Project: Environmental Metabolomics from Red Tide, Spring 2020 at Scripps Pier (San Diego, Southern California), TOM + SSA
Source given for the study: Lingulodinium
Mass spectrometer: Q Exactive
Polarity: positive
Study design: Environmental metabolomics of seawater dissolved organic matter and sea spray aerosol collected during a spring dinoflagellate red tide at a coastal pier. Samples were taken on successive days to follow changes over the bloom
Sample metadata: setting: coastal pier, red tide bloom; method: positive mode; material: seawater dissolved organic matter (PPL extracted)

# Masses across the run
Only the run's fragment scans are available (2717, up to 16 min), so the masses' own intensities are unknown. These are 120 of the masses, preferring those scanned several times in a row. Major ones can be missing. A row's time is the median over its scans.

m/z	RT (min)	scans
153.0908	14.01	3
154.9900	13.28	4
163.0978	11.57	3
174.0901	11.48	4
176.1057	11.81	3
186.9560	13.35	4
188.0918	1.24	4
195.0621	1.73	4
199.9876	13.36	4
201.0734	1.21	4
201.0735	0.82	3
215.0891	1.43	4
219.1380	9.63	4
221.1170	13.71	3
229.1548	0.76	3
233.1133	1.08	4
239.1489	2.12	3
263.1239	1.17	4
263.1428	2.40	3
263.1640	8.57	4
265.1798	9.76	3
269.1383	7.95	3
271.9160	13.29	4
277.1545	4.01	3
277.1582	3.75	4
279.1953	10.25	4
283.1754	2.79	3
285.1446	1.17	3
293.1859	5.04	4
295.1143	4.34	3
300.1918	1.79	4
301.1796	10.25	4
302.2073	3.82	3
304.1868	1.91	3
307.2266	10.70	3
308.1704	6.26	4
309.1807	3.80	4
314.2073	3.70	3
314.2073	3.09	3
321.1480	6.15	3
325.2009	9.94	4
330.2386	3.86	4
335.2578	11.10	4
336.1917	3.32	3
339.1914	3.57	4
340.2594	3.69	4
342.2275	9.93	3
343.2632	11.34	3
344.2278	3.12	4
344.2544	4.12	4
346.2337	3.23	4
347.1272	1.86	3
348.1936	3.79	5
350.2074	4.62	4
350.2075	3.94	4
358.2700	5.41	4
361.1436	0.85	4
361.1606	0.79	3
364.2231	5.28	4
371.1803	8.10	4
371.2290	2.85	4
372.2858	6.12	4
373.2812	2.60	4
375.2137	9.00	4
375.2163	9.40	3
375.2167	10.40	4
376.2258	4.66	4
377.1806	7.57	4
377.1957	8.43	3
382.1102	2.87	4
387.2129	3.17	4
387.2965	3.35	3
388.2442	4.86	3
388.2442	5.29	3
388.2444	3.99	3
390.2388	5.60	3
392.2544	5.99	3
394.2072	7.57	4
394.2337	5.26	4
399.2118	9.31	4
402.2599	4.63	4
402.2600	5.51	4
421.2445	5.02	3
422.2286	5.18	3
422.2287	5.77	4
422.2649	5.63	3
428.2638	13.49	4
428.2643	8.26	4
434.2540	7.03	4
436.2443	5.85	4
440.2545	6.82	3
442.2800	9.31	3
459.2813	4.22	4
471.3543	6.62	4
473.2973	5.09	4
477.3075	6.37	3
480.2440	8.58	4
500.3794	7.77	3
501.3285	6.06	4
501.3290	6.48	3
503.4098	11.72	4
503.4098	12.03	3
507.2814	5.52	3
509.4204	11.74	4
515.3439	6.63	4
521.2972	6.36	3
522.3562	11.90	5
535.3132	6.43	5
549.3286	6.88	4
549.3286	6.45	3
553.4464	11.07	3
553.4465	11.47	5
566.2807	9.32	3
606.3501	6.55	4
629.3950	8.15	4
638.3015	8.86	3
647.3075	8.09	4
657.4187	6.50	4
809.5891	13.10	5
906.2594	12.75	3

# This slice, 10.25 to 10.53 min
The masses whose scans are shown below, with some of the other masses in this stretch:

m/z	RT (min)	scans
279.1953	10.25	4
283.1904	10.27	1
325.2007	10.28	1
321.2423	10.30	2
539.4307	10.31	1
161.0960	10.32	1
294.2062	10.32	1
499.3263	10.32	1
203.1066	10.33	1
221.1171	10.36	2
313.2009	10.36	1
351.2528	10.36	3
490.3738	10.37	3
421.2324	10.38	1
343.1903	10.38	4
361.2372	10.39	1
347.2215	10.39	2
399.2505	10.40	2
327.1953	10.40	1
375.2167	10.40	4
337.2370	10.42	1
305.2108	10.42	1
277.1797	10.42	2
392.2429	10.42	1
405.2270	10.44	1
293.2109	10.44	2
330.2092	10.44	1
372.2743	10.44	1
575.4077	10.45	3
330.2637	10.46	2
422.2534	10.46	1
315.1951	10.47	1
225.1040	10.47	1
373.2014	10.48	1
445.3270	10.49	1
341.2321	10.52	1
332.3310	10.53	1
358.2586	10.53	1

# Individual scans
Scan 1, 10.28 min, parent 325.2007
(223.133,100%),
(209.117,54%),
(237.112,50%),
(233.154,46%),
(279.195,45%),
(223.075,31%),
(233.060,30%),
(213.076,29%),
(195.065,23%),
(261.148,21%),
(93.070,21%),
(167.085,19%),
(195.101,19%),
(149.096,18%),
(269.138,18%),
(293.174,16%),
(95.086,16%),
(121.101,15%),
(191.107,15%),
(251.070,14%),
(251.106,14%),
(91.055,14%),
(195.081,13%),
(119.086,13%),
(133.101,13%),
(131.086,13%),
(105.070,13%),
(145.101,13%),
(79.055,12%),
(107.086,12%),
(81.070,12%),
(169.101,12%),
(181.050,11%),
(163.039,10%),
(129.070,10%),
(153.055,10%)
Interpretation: Ion formula C18H29O5+; adduct and structure open.
Peaks:
  79.055 C6H7+
  81.070 C6H9+
  91.055 C7H7+
  93.070 C7H9+
  95.086 C7H11+
  105.070 C8H9+
  107.086 C8H11+
  119.086 C9H11+
  121.101 C9H13+
  129.070 C10H9+
  131.086 C10H11+
  133.101 C10H13+
  145.101 C11H13+
  149.096 C10H13O+
  153.055 C8H9O3+
  163.039 C9H7O3+
  167.085 C13H11+
  169.101 C13H13+
  181.050 C9H9O4+
  191.107 C12H15O2+
  195.065 C10H11O4+
  195.101 C11H15O3+
  209.117 C12H17O3+
  213.076 C10H13O5+
  223.133 C13H19O3+
  233.154 C15H21O2+ (loss of C3H8O3)
  237.112 C13H17O4+ (loss of C5H12O)
  261.148 C16H21O3+
  269.138 C14H21O5+ (loss of C4H8)
  279.195 C17H27O3+ (loss of CH2O2)
  293.174 C17H25O4+ (loss of CH4O)

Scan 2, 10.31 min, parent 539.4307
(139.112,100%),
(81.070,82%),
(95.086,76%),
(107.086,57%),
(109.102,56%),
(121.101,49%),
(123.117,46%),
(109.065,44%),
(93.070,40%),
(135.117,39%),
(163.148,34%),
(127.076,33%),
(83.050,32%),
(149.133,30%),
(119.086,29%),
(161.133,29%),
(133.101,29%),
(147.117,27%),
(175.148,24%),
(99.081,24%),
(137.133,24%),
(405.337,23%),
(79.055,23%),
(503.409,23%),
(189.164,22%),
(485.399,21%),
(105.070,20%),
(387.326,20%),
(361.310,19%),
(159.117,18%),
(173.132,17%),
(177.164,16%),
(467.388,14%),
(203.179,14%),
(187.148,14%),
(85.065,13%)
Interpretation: Formula C32H58O6 ([M+H]+), rings plus double bonds: 4. No structure assigned.
Peaks:
  79.055 C6H7+
  81.070 C6H9+
  83.050 C5H7O+
  85.065 C5H9O+
  93.070 C7H9+
  95.086 C7H11+
  99.081 C6H11O+
  105.070 C8H9+
  107.086 C8H11+
  109.065 C7H9O+
  109.102 C8H13+
  119.086 C9H11+
  121.101 C9H13+
  123.117 C9H15+
  127.076 C7H11O2+
  133.101 C10H13+
  135.117 C10H15+
  137.133 C10H17+
  139.112 C9H15O+
  147.117 C11H15+
  149.133 C11H17+
  159.117 C12H15+
  161.133 C12H17+
  163.148 C12H19+
  173.132 C13H17+
  175.148 C13H19+
  177.164 C13H21+
  187.148 C14H19+
  189.164 C14H21+
  203.179 C15H23+
  361.310 C24H41O2+
  405.337 C26H45O3+
  467.388 C32H51O2+
  485.399 C32H53O3+ (loss of 3 H2O)
  503.409 C32H55O4+ (loss of 2 H2O)

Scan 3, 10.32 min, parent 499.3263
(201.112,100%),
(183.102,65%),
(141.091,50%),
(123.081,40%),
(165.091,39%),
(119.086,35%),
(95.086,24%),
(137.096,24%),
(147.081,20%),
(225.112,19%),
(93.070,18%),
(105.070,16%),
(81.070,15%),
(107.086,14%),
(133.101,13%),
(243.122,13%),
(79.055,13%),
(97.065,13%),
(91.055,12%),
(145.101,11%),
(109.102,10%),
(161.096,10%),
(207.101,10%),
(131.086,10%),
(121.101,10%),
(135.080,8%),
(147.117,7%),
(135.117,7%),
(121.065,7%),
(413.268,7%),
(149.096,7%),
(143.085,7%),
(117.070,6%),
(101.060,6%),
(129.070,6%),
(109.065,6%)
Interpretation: Likely formula C27H46O8 ([M+H]+, ion C27H47O8+).
Peaks:
  79.055 C6H7+
  81.070 C6H9+
  91.055 C7H7+
  93.070 C7H9+
  95.086 C7H11+
  97.065 C6H9O+
  101.060 C5H9O2+
  105.070 C8H9+
  107.086 C8H11+
  109.065 C7H9O+
  109.102 C8H13+
  117.070 C9H9+
  119.086 C9H11+
  121.065 C8H9O+
  121.101 C9H13+
  123.081 C8H11O+
  129.070 C10H9+
  131.086 C10H11+
  133.101 C10H13+
  135.080 C9H11O+
  135.117 C10H15+
  137.096 C9H13O+
  141.091 C8H13O2+
  143.085 C11H11+
  145.101 C11H13+
  147.081 C10H11O+
  147.117 C11H15+
  149.096 C10H13O+
  161.096 C11H13O+
  165.091 C10H13O2+
  183.102 C10H15O3+
  201.112 C10H17O4+
  207.101 C12H15O3+
  225.112 C12H17O4+
  243.122 C12H19O5+
  413.268 C26H37O4+

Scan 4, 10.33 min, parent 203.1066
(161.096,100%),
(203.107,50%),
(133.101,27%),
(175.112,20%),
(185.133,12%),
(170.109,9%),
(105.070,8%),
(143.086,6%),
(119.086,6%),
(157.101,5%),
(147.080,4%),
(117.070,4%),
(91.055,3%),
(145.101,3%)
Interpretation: Ion formula C13H15O2+; adduct and structure open.
Peaks:
  105.070 C8H9+ (loss of C5H6O2)
  117.070 C9H9+ (loss of C4H6O2)
  119.086 C9H11+ (loss of C4H4O2)
  133.101 C10H13+ (loss of C3H2O2)
  143.086 C11H11+ (loss of C2H4O2)
  147.080 C10H11O+ (loss of C3H4O)
  157.101 C12H13+ (loss of CH2O2)
  161.096 C11H13O+ (loss of C2H2O)
  175.112 C12H15O+ (loss of CO)
  203.107 C13H15O2+ (precursor)

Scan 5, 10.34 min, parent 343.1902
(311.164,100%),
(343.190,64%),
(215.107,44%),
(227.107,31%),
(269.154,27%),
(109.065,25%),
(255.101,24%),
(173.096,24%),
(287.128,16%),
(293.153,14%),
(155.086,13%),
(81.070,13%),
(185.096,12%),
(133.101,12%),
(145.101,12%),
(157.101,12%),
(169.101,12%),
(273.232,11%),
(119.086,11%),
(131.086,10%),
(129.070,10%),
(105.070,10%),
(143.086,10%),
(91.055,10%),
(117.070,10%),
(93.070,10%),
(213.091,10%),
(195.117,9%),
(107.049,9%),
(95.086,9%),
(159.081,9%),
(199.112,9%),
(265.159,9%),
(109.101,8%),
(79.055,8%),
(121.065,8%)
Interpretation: Ion formula C21H27O4+; adduct and structure open.
Peaks:
  79.055 C6H7+
  81.070 C6H9+
  91.055 C7H7+
  93.070 C7H9+
  95.086 C7H11+
  105.070 C8H9+
  107.049 C7H7O+
  109.065 C7H9O+
  109.101 C8H13+
  117.070 C9H9+
  119.086 C9H11+
  121.065 C8H9O+
  129.070 C10H9+
  131.086 C10H11+
  133.101 C10H13+
  143.086 C11H11+
  145.101 C11H13+
  155.086 C12H11+
  157.101 C12H13+
  159.081 C11H11O+
  169.101 C13H13+
  173.096 C12H13O+
  185.096 C13H13O+
  195.117 C15H15+
  199.112 C14H15O+
  213.091 C14H13O2+
  215.107 C14H15O2+
  227.107 C15H15O2+
  255.101 C16H15O3+ (loss of C5H12O)
  265.159 C19H21O+ (loss of C2H6O3)
  269.154 C18H21O2+ (loss of C3H6O2)
  287.128 C17H19O4+ (loss of C4H8)
  293.153 C20H21O2+
  311.164 C20H23O3+ (loss of CH4O)
  343.190 C21H27O4+ (precursor)

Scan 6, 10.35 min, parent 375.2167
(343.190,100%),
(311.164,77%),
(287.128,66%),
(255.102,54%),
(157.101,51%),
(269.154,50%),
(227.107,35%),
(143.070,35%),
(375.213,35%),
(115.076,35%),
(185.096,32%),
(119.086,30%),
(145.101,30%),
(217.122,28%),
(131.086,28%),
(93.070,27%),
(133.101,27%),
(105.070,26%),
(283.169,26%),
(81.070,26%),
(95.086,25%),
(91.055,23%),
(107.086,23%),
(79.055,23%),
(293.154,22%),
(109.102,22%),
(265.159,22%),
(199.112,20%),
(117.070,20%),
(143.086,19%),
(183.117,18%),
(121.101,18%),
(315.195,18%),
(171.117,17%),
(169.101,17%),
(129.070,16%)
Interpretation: Ion formula C22H31O5+; adduct and structure open.
Peaks:
  79.055 C6H7+
  81.070 C6H9+
  91.055 C7H7+
  93.070 C7H9+
  95.086 C7H11+
  105.070 C8H9+
  107.086 C8H11+
  109.102 C8H13+
  115.076 C6H11O2+
  117.070 C9H9+
  119.086 C9H11+
  121.101 C9H13+
  129.070 C10H9+
  131.086 C10H11+
  133.101 C10H13+
  143.070 C7H11O3+
  143.086 C11H11+
  145.101 C11H13+
  157.101 C12H13+
  169.101 C13H13+
  171.117 C13H15+
  183.117 C14H15+
  185.096 C13H13O+
  199.112 C14H15O+
  217.122 C14H17O2+
  227.107 C15H15O2+
  265.159 C19H21O+
  269.154 C18H21O2+
  283.169 C19H23O2+ (loss of C3H8O3)
  287.128 C17H19O4+ (loss of C5H12O)
  293.154 C20H21O2+
  311.164 C20H23O3+
  315.195 C20H27O3+ (loss of C2H4O2)
  343.190 C21H27O4+ (loss of CH4O)
  375.213 C22H31O5+ (precursor)

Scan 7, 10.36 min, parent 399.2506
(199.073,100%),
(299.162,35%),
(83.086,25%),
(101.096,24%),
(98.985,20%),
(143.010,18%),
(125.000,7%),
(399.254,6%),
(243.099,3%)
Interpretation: [M+H]+ of Tri(butoxyethyl)phosphate (C18H39O7P); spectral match. CCCCOCCOP(=O)(OCCOCCCC)OCCOCCCC.
Peaks:
  83.086 C6H11+
  98.985 H4O4P+
  101.096 C6H13O+ (piece *CCOCCCC)
  125.000 C2H6O4P+
  143.010 C2H8O5P+
  199.073 C6H16O5P+
  243.099 C8H20O6P+
  299.162 C12H28O6P+ (piece *OP(=O)(OCCOCCCC)OCCOCCCC)
  399.254 C18H40O7P+ (precursor)

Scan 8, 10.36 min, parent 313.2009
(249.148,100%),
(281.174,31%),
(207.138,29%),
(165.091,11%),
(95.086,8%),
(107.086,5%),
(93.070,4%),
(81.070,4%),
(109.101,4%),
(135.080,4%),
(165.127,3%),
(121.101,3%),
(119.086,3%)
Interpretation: Ion formula C17H29O5+; adduct and structure open.
Peaks:
  81.070 C6H9+
  93.070 C7H9+
  95.086 C7H11+
  107.086 C8H11+
  109.101 C8H13+
  165.091 C10H13O2+
  207.138 C13H19O2+
  249.148 C15H21O3+
  281.174 C16H25O4+ (loss of CH4O)

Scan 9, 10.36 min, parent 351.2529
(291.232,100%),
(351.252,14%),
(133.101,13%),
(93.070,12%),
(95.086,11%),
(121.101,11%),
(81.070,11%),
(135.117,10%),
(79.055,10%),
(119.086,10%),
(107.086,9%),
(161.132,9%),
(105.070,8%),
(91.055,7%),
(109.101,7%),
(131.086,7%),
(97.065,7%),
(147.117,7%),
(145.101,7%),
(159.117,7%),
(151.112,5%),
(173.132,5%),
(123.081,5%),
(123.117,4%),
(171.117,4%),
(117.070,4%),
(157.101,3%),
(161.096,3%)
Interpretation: Ion formula C21H35O4+; adduct and structure open.
Peaks:
  79.055 C6H7+
  81.070 C6H9+
  91.055 C7H7+
  93.070 C7H9+
  95.086 C7H11+
  97.065 C6H9O+
  105.070 C8H9+
  107.086 C8H11+
  109.101 C8H13+
  119.086 C9H11+
  121.101 C9H13+
  123.081 C8H11O+
  123.117 C9H15+
  131.086 C10H11+
  133.101 C10H13+
  135.117 C10H15+
  145.101 C11H13+
  147.117 C11H15+
  151.112 C10H15O+
  159.117 C12H15+
  161.132 C12H17+
  173.132 C13H17+
  291.232 C19H31O2+ (loss of C2H4O2)
  351.252 C21H35O4+ (precursor)

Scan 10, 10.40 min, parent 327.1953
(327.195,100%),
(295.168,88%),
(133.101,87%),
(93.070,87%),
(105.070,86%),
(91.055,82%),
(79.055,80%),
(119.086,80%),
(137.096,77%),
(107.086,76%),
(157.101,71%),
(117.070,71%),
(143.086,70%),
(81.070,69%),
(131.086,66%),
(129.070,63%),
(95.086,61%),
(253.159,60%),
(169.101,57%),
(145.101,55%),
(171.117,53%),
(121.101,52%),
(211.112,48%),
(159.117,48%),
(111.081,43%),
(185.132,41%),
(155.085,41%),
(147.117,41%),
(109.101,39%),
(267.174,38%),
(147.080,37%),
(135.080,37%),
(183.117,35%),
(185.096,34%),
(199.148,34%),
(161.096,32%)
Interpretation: Ion formula C21H27O3+; adduct and structure open.
Peaks:
  79.055 C6H7+
  81.070 C6H9+
  91.055 C7H7+
  93.070 C7H9+
  95.086 C7H11+
  105.070 C8H9+
  107.086 C8H11+
  109.101 C8H13+
  111.081 C7H11O+
  117.070 C9H9+
  119.086 C9H11+
  121.101 C9H13+
  129.070 C10H9+
  131.086 C10H11+
  133.101 C10H13+
  135.080 C9H11O+
  137.096 C9H13O+
  143.086 C11H11+
  145.101 C11H13+
  147.080 C10H11O+
  147.117 C11H15+
  155.085 C12H11+
  157.101 C12H13+
  159.117 C12H15+
  161.096 C11H13O+
  169.101 C13H13+
  171.117 C13H15+
  183.117 C14H15+
  185.096 C13H13O+
  185.132 C14H17+
  199.148 C15H19+
  211.112 C15H15O+
  253.159 C18H21O+ (loss of C3H6O2)
  267.174 C19H23O+ (loss of C2H4O2)
  327.195 C21H27O3+ (precursor)

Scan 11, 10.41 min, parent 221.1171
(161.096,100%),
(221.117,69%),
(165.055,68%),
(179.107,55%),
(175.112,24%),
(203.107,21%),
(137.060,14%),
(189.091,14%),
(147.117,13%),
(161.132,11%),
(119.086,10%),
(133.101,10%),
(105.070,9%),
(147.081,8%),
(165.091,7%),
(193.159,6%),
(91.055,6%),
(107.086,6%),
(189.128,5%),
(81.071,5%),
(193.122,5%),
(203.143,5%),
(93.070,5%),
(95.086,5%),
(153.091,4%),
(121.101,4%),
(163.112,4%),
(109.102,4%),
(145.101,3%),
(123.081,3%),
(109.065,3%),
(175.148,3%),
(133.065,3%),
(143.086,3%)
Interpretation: Likely formula C13H16O3 ([M+H]+, ion C13H17O3+).
Peaks:
  81.071 C6H9+
  91.055 C7H7+
  93.070 C7H9+
  95.086 C7H11+
  105.070 C8H9+
  107.086 C8H11+
  119.086 C9H11+
  121.101 C9H13+
  133.101 C10H13+ (loss of C3H4O3)
  137.060 C8H9O2+ (loss of C5H8O)
  147.081 C10H11O+ (loss of C3H6O2)
  147.117 C11H15+ (loss of C2H2O3)
  153.091 C9H13O2+ (loss of C4H4O)
  161.096 C11H13O+ (loss of C2H4O2)
  165.055 C9H9O3+ (loss of C4H8)
  165.091 C10H13O2+ (loss of C3H4O)
  175.112 C12H15O+ (loss of CH2O2)
  179.107 C11H15O2+ (loss of C2H2O)
  189.091 C12H13O2+ (loss of CH4O)
  193.122 C12H17O2+ (loss of CO)
  203.107 C13H15O2+ (loss of H2O)
  221.117 C13H17O3+ (precursor)
Ranked candidates for C13H16O3 [M+H]+:
  CC(=O)C=CC12OC1(C)C=CC(=O)C2(C)C: 0.29
  7-tert-butyl-1-oxaspiro[4.5]deca-6,9-diene-2,8-dione, CC(C)(C)C1=CC2(C=CC1=O)CCC(=O)O2: 0.05
  something else: 0.66

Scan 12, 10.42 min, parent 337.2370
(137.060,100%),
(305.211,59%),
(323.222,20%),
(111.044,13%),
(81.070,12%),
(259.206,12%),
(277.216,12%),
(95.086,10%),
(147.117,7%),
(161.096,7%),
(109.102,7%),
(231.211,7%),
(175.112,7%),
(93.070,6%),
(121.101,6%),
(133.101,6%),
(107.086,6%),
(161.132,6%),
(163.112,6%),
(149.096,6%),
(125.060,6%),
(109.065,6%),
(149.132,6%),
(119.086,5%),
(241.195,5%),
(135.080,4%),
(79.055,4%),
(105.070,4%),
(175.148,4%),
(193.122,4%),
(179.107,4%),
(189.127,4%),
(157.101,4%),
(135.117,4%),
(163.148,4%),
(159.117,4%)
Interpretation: Ion formula C20H33O4+; adduct and structure open.
Peaks:
  79.055 C6H7+
  81.070 C6H9+
  93.070 C7H9+
  95.086 C7H11+
  105.070 C8H9+
  107.086 C8H11+
  109.065 C7H9O+
  109.102 C8H13+
  111.044 C6H7O2+
  119.086 C9H11+
  121.101 C9H13+
  125.060 C7H9O2+
  133.101 C10H13+
  135.080 C9H11O+
  137.060 C8H9O2+
  147.117 C11H15+
  149.096 C10H13O+
  149.132 C11H17+
  161.096 C11H13O+
  161.132 C12H17+
  163.112 C11H15O+
  175.112 C12H15O+
  175.148 C13H19+
  193.122 C12H17O2+
  231.211 C17H27+
  241.195 C18H25+
  259.206 C18H27O+ (loss of C2H6O3)
  277.216 C18H29O2+ (loss of C2H4O2)
  305.211 C19H29O3+ (loss of CH4O)
  323.222 C19H31O4+ (loss of CH2)

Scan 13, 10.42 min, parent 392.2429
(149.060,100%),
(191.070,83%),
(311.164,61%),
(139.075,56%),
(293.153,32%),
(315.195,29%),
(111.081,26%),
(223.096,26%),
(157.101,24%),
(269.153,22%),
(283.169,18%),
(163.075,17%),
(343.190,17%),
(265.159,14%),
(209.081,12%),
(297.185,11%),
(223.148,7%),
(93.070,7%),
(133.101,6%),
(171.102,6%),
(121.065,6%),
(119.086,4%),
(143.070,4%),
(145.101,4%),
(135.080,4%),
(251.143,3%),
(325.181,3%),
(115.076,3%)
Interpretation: Likely formula C22H30O5 ([M+NH4]+, ion C22H34NO5+).
Peaks:
  93.070 C7H9+
  111.081 C7H11O+
  119.086 C9H11+
  121.065 C8H9O+
  133.101 C10H13+
  139.075 C8H11O2+
  149.060 C9H9O2+
  157.101 C12H13+
  163.075 C10H11O2+
  171.102 C9H15O3+
  191.070 C11H11O3+
  209.081 C11H13O4+
  223.096 C12H15O4+
  265.159 C19H21O+
  283.169 C19H23O2+
  293.153 C20H21O2+
  297.185 C20H25O2+
  311.164 C20H23O3+
  315.195 C20H27O3+ (loss of C2H7NO2)
  343.190 C21H27O4+
Ranked candidates for C22H30O5 [M+NH4]+:
  COC(=O)C(C(=O)OC)C(C)=CC=CC(=O)C=CC1C(C)=CCCC1(C)C: 0.09
  COC1=CC(C)C2CC3OC(=O)CC4C(C)=C(OC)CC(C2(C)C1=O)C34C: 0.04
  something else: 0.87

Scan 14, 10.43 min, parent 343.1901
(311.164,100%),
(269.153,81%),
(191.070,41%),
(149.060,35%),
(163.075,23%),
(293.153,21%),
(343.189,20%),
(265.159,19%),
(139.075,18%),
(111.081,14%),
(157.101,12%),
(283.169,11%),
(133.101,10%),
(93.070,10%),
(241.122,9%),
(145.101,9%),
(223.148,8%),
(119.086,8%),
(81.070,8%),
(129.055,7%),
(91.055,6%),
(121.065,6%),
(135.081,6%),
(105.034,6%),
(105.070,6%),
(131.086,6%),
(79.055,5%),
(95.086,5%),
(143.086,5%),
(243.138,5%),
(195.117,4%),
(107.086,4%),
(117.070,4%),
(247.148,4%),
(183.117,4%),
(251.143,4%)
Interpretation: Ion formula C21H27O4+; adduct and structure open.
Peaks:
  79.055 C6H7+
  81.070 C6H9+
  91.055 C7H7+
  93.070 C7H9+
  95.086 C7H11+
  105.034 C7H5O+
  105.070 C8H9+
  107.086 C8H11+
  111.081 C7H11O+
  117.070 C9H9+
  119.086 C9H11+
  121.065 C8H9O+
  129.055 C6H9O3+
  131.086 C10H11+
  133.101 C10H13+
  135.081 C9H11O+
  139.075 C8H11O2+
  143.086 C11H11+
  145.101 C11H13+
  149.060 C9H9O2+
  157.101 C12H13+
  163.075 C10H11O2+
  183.117 C14H15+
  191.070 C11H11O3+
  195.117 C15H15+
  223.148 C17H19+
  241.122 C16H17O2+
  243.138 C16H19O2+
  247.148 C19H19+
  251.143 C18H19O+ (loss of C3H8O3)
  265.159 C19H21O+ (loss of C2H6O3)
  269.153 C18H21O2+ (loss of C3H6O2)
  283.169 C19H23O2+ (loss of C2H4O2)
  293.153 C20H21O2+
  311.164 C20H23O3+ (loss of CH4O)
  343.189 C21H27O4+ (precursor)

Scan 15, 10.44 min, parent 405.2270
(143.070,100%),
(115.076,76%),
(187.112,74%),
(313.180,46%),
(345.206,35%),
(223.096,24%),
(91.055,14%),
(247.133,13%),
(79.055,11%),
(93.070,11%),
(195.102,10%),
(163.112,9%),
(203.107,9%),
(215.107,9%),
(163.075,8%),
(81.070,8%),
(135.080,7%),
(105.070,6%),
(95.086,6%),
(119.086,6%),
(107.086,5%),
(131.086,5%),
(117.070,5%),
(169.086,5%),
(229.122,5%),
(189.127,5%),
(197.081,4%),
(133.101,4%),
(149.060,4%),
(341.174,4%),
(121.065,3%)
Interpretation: Ion formula C23H33O6+; adduct and structure open.
Peaks:
  79.055 C6H7+
  81.070 C6H9+
  91.055 C7H7+
  93.070 C7H9+
  95.086 C7H11+
  105.070 C8H9+
  107.086 C8H11+
  115.076 C6H11O2+
  117.070 C9H9+
  119.086 C9H11+
  131.086 C10H11+
  135.080 C9H11O+
  143.070 C7H11O3+
  163.075 C10H11O2+
  163.112 C11H15O+
  169.086 C9H13O3+
  187.112 C13H15O+
  189.127 C13H17O+
  195.102 C11H15O3+
  203.107 C13H15O2+
  215.107 C14H15O2+
  223.096 C12H15O4+
  229.122 C15H17O2+
  247.133 C15H19O3+
  313.180 C20H25O3+ (loss of C3H8O3)
  345.206 C21H29O4+ (loss of C2H4O2)

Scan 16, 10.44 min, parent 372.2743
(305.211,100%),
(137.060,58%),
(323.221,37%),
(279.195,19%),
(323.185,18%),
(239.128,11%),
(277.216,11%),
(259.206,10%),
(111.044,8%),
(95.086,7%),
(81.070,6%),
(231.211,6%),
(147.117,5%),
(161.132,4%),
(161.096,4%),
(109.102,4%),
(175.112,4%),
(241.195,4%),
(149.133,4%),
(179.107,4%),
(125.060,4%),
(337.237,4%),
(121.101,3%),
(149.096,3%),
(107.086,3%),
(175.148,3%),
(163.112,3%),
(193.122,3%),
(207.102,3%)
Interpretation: Likely formula C20H34O5 ([M+NH4]+, ion C20H38NO5+).
Peaks:
  81.070 C6H9+
  95.086 C7H11+
  109.102 C8H13+
  111.044 C6H7O2+
  137.060 C8H9O2+
  147.117 C11H15+
  161.096 C11H13O+
  161.132 C12H17+
  175.112 C12H15O+
  231.211 C17H27+
  241.195 C18H25+
  259.206 C18H27O+
  277.216 C18H29O2+
  279.195 C17H27O3+
  305.211 C19H29O3+
  323.221 C19H31O4+
Ranked candidates for C20H34O5 [M+NH4]+:
  COC(=O)CCCCCCCCCCCCC1(O)OC(=O)C(C)=C1C: 0.08
  COC1(CCCCCCCCCCCCC(=O)O)OC(=O)C(C)=C1C (in silico): 0.07
  something else: 0.85

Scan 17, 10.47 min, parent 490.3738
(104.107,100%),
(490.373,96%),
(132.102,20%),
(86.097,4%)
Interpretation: Ion formula C26H52NO7+; adduct and structure open.
Peaks:
  104.107 C5H14NO+
  132.102 C6H14NO2+
  490.373 C26H52NO7+ (precursor)

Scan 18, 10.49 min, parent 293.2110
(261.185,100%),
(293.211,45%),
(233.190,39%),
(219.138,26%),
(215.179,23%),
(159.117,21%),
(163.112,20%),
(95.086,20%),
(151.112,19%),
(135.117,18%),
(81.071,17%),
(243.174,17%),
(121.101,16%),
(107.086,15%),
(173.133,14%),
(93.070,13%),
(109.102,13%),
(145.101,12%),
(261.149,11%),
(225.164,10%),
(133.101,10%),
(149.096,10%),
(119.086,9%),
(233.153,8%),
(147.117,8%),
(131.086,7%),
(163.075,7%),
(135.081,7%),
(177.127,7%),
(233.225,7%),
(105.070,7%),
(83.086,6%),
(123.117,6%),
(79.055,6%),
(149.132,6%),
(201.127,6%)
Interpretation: Ion formula C18H29O3+; adduct and structure open.
Peaks:
  79.055 C6H7+
  81.071 C6H9+
  83.086 C6H11+
  93.070 C7H9+
  95.086 C7H11+
  105.070 C8H9+
  107.086 C8H11+
  109.102 C8H13+
  119.086 C9H11+
  121.101 C9H13+
  123.117 C9H15+
  131.086 C10H11+
  133.101 C10H13+
  135.081 C9H11O+
  135.117 C10H15+
  145.101 C11H13+
  147.117 C11H15+
  149.096 C10H13O+
  149.132 C11H17+
  151.112 C10H15O+
  159.117 C12H15+
  163.075 C10H11O2+
  163.112 C11H15O+
  173.133 C13H17+
  177.127 C12H17O+
  215.179 C16H23+ (loss of C2H6O3)
  219.138 C14H19O2+ (loss of C4H10O)
  225.164 C17H21+
  233.153 C15H21O2+ (loss of C3H8O)
  233.190 C16H25O+ (loss of C2H4O2)
  243.174 C17H23O+
  261.185 C17H25O2+ (loss of CH4O)
  293.211 C18H29O3+ (precursor)

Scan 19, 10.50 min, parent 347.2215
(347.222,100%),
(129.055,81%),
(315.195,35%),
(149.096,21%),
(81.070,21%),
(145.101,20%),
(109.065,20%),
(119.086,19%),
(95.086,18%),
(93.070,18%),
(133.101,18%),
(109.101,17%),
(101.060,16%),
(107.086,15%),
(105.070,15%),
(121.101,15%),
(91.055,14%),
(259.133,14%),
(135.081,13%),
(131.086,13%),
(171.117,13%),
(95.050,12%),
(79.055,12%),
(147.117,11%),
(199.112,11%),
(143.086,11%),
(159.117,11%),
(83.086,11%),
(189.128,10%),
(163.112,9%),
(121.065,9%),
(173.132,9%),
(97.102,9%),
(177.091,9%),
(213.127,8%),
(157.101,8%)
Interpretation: Ion formula C21H31O4+; adduct and structure open.
Peaks:
  79.055 C6H7+
  81.070 C6H9+
  83.086 C6H11+
  91.055 C7H7+
  93.070 C7H9+
  95.050 C6H7O+
  95.086 C7H11+
  97.102 C7H13+
  101.060 C5H9O2+
  105.070 C8H9+
  107.086 C8H11+
  109.065 C7H9O+
  109.101 C8H13+
  119.086 C9H11+
  121.065 C8H9O+
  121.101 C9H13+
  129.055 C6H9O3+
  131.086 C10H11+
  133.101 C10H13+
  135.081 C9H11O+
  143.086 C11H11+
  145.101 C11H13+
  147.117 C11H15+
  149.096 C10H13O+
  157.101 C12H13+
  159.117 C12H15+
  163.112 C11H15O+
  171.117 C13H15+
  173.132 C13H17+
  177.091 C11H13O2+
  189.128 C13H17O+
  199.112 C14H15O+
  213.127 C15H17O+
  259.133 C16H19O3+ (loss of C5H12O)
  315.195 C20H27O3+ (loss of CH4O)
  347.222 C21H31O4+ (precursor)

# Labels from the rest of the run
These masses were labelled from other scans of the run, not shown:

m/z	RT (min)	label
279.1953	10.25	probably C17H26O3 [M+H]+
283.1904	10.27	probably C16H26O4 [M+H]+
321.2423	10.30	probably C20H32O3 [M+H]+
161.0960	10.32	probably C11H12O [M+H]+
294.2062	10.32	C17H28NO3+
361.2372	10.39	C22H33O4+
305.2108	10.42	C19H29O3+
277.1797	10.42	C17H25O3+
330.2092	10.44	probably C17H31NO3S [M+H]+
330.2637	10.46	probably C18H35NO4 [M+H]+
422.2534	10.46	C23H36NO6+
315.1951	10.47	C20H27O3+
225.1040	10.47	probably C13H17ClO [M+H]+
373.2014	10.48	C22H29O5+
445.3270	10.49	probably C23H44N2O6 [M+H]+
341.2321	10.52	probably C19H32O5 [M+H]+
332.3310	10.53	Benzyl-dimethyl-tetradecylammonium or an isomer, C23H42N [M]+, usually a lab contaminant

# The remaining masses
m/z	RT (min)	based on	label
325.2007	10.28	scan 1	C18H29O5+
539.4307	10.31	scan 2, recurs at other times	probably C32H58O6 [M+H]+ (perhaps background, or a peak's tail)
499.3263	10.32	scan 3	probably C27H46O8 [M+H]+
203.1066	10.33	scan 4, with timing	probably [M+H-H2O]+ of the molecule that gives 221.1171 (C13H16O3)
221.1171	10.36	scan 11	probably C13H16O3 [M+H]+
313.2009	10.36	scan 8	C17H29O5+
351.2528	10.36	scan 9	C21H35O4+
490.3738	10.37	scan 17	C26H52NO7+
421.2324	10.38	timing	probably [M+Na]+ of the molecule that gives 399.2505 (putatively Tri(butoxyethyl)phosphate), usually a lab contaminant
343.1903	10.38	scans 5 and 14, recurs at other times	C21H27O4+ (perhaps background, or a peak's tail)
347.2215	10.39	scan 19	C21H31O4+
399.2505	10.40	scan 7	putatively Tri(butoxyethyl)phosphate, C18H39O7P [M+H]+, usually a lab contaminant
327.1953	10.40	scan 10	C21H27O3+
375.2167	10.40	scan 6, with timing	probably [M+H]+ of the molecule that gives 392.2429 (C22H30O5)
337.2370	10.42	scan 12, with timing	probably [M+H-H2O]+ of the molecule that gives 372.2743 (C20H34O5)
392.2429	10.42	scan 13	probably C22H30O5 [M+NH4]+
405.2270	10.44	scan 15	C23H33O6+
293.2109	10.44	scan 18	C18H29O3+
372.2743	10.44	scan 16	probably C20H34O5 [M+NH4]+
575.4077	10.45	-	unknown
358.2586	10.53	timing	probably [M+NH4]+ of the molecule that gives 341.2321 (C19H32O5)

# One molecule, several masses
- At 10.36 min, 2 masses probably come from one molecule, C13H16O3: 221.1171 [M+H]+ and 203.1066 [M+H-H2O]+.
- At 10.40 min, 2 masses probably come from one molecule, putatively Tri(butoxyethyl)phosphate (C18H39O7P), usually a lab contaminant: 399.2505 [M+H]+ and 421.2324 [M+Na]+.
- At 10.42 min, 2 masses probably come from one molecule, C22H30O5: 392.2429 [M+NH4]+ and 375.2167 [M+H]+.
- At 10.44 min, 2 masses probably come from one molecule, C20H34O5: 372.2743 [M+NH4]+ and 337.2370 [M+H-H2O]+.
- At 10.52 min, 2 masses probably come from one molecule, C19H32O5: 341.2321 [M+H]+ and 358.2586 [M+NH4]+.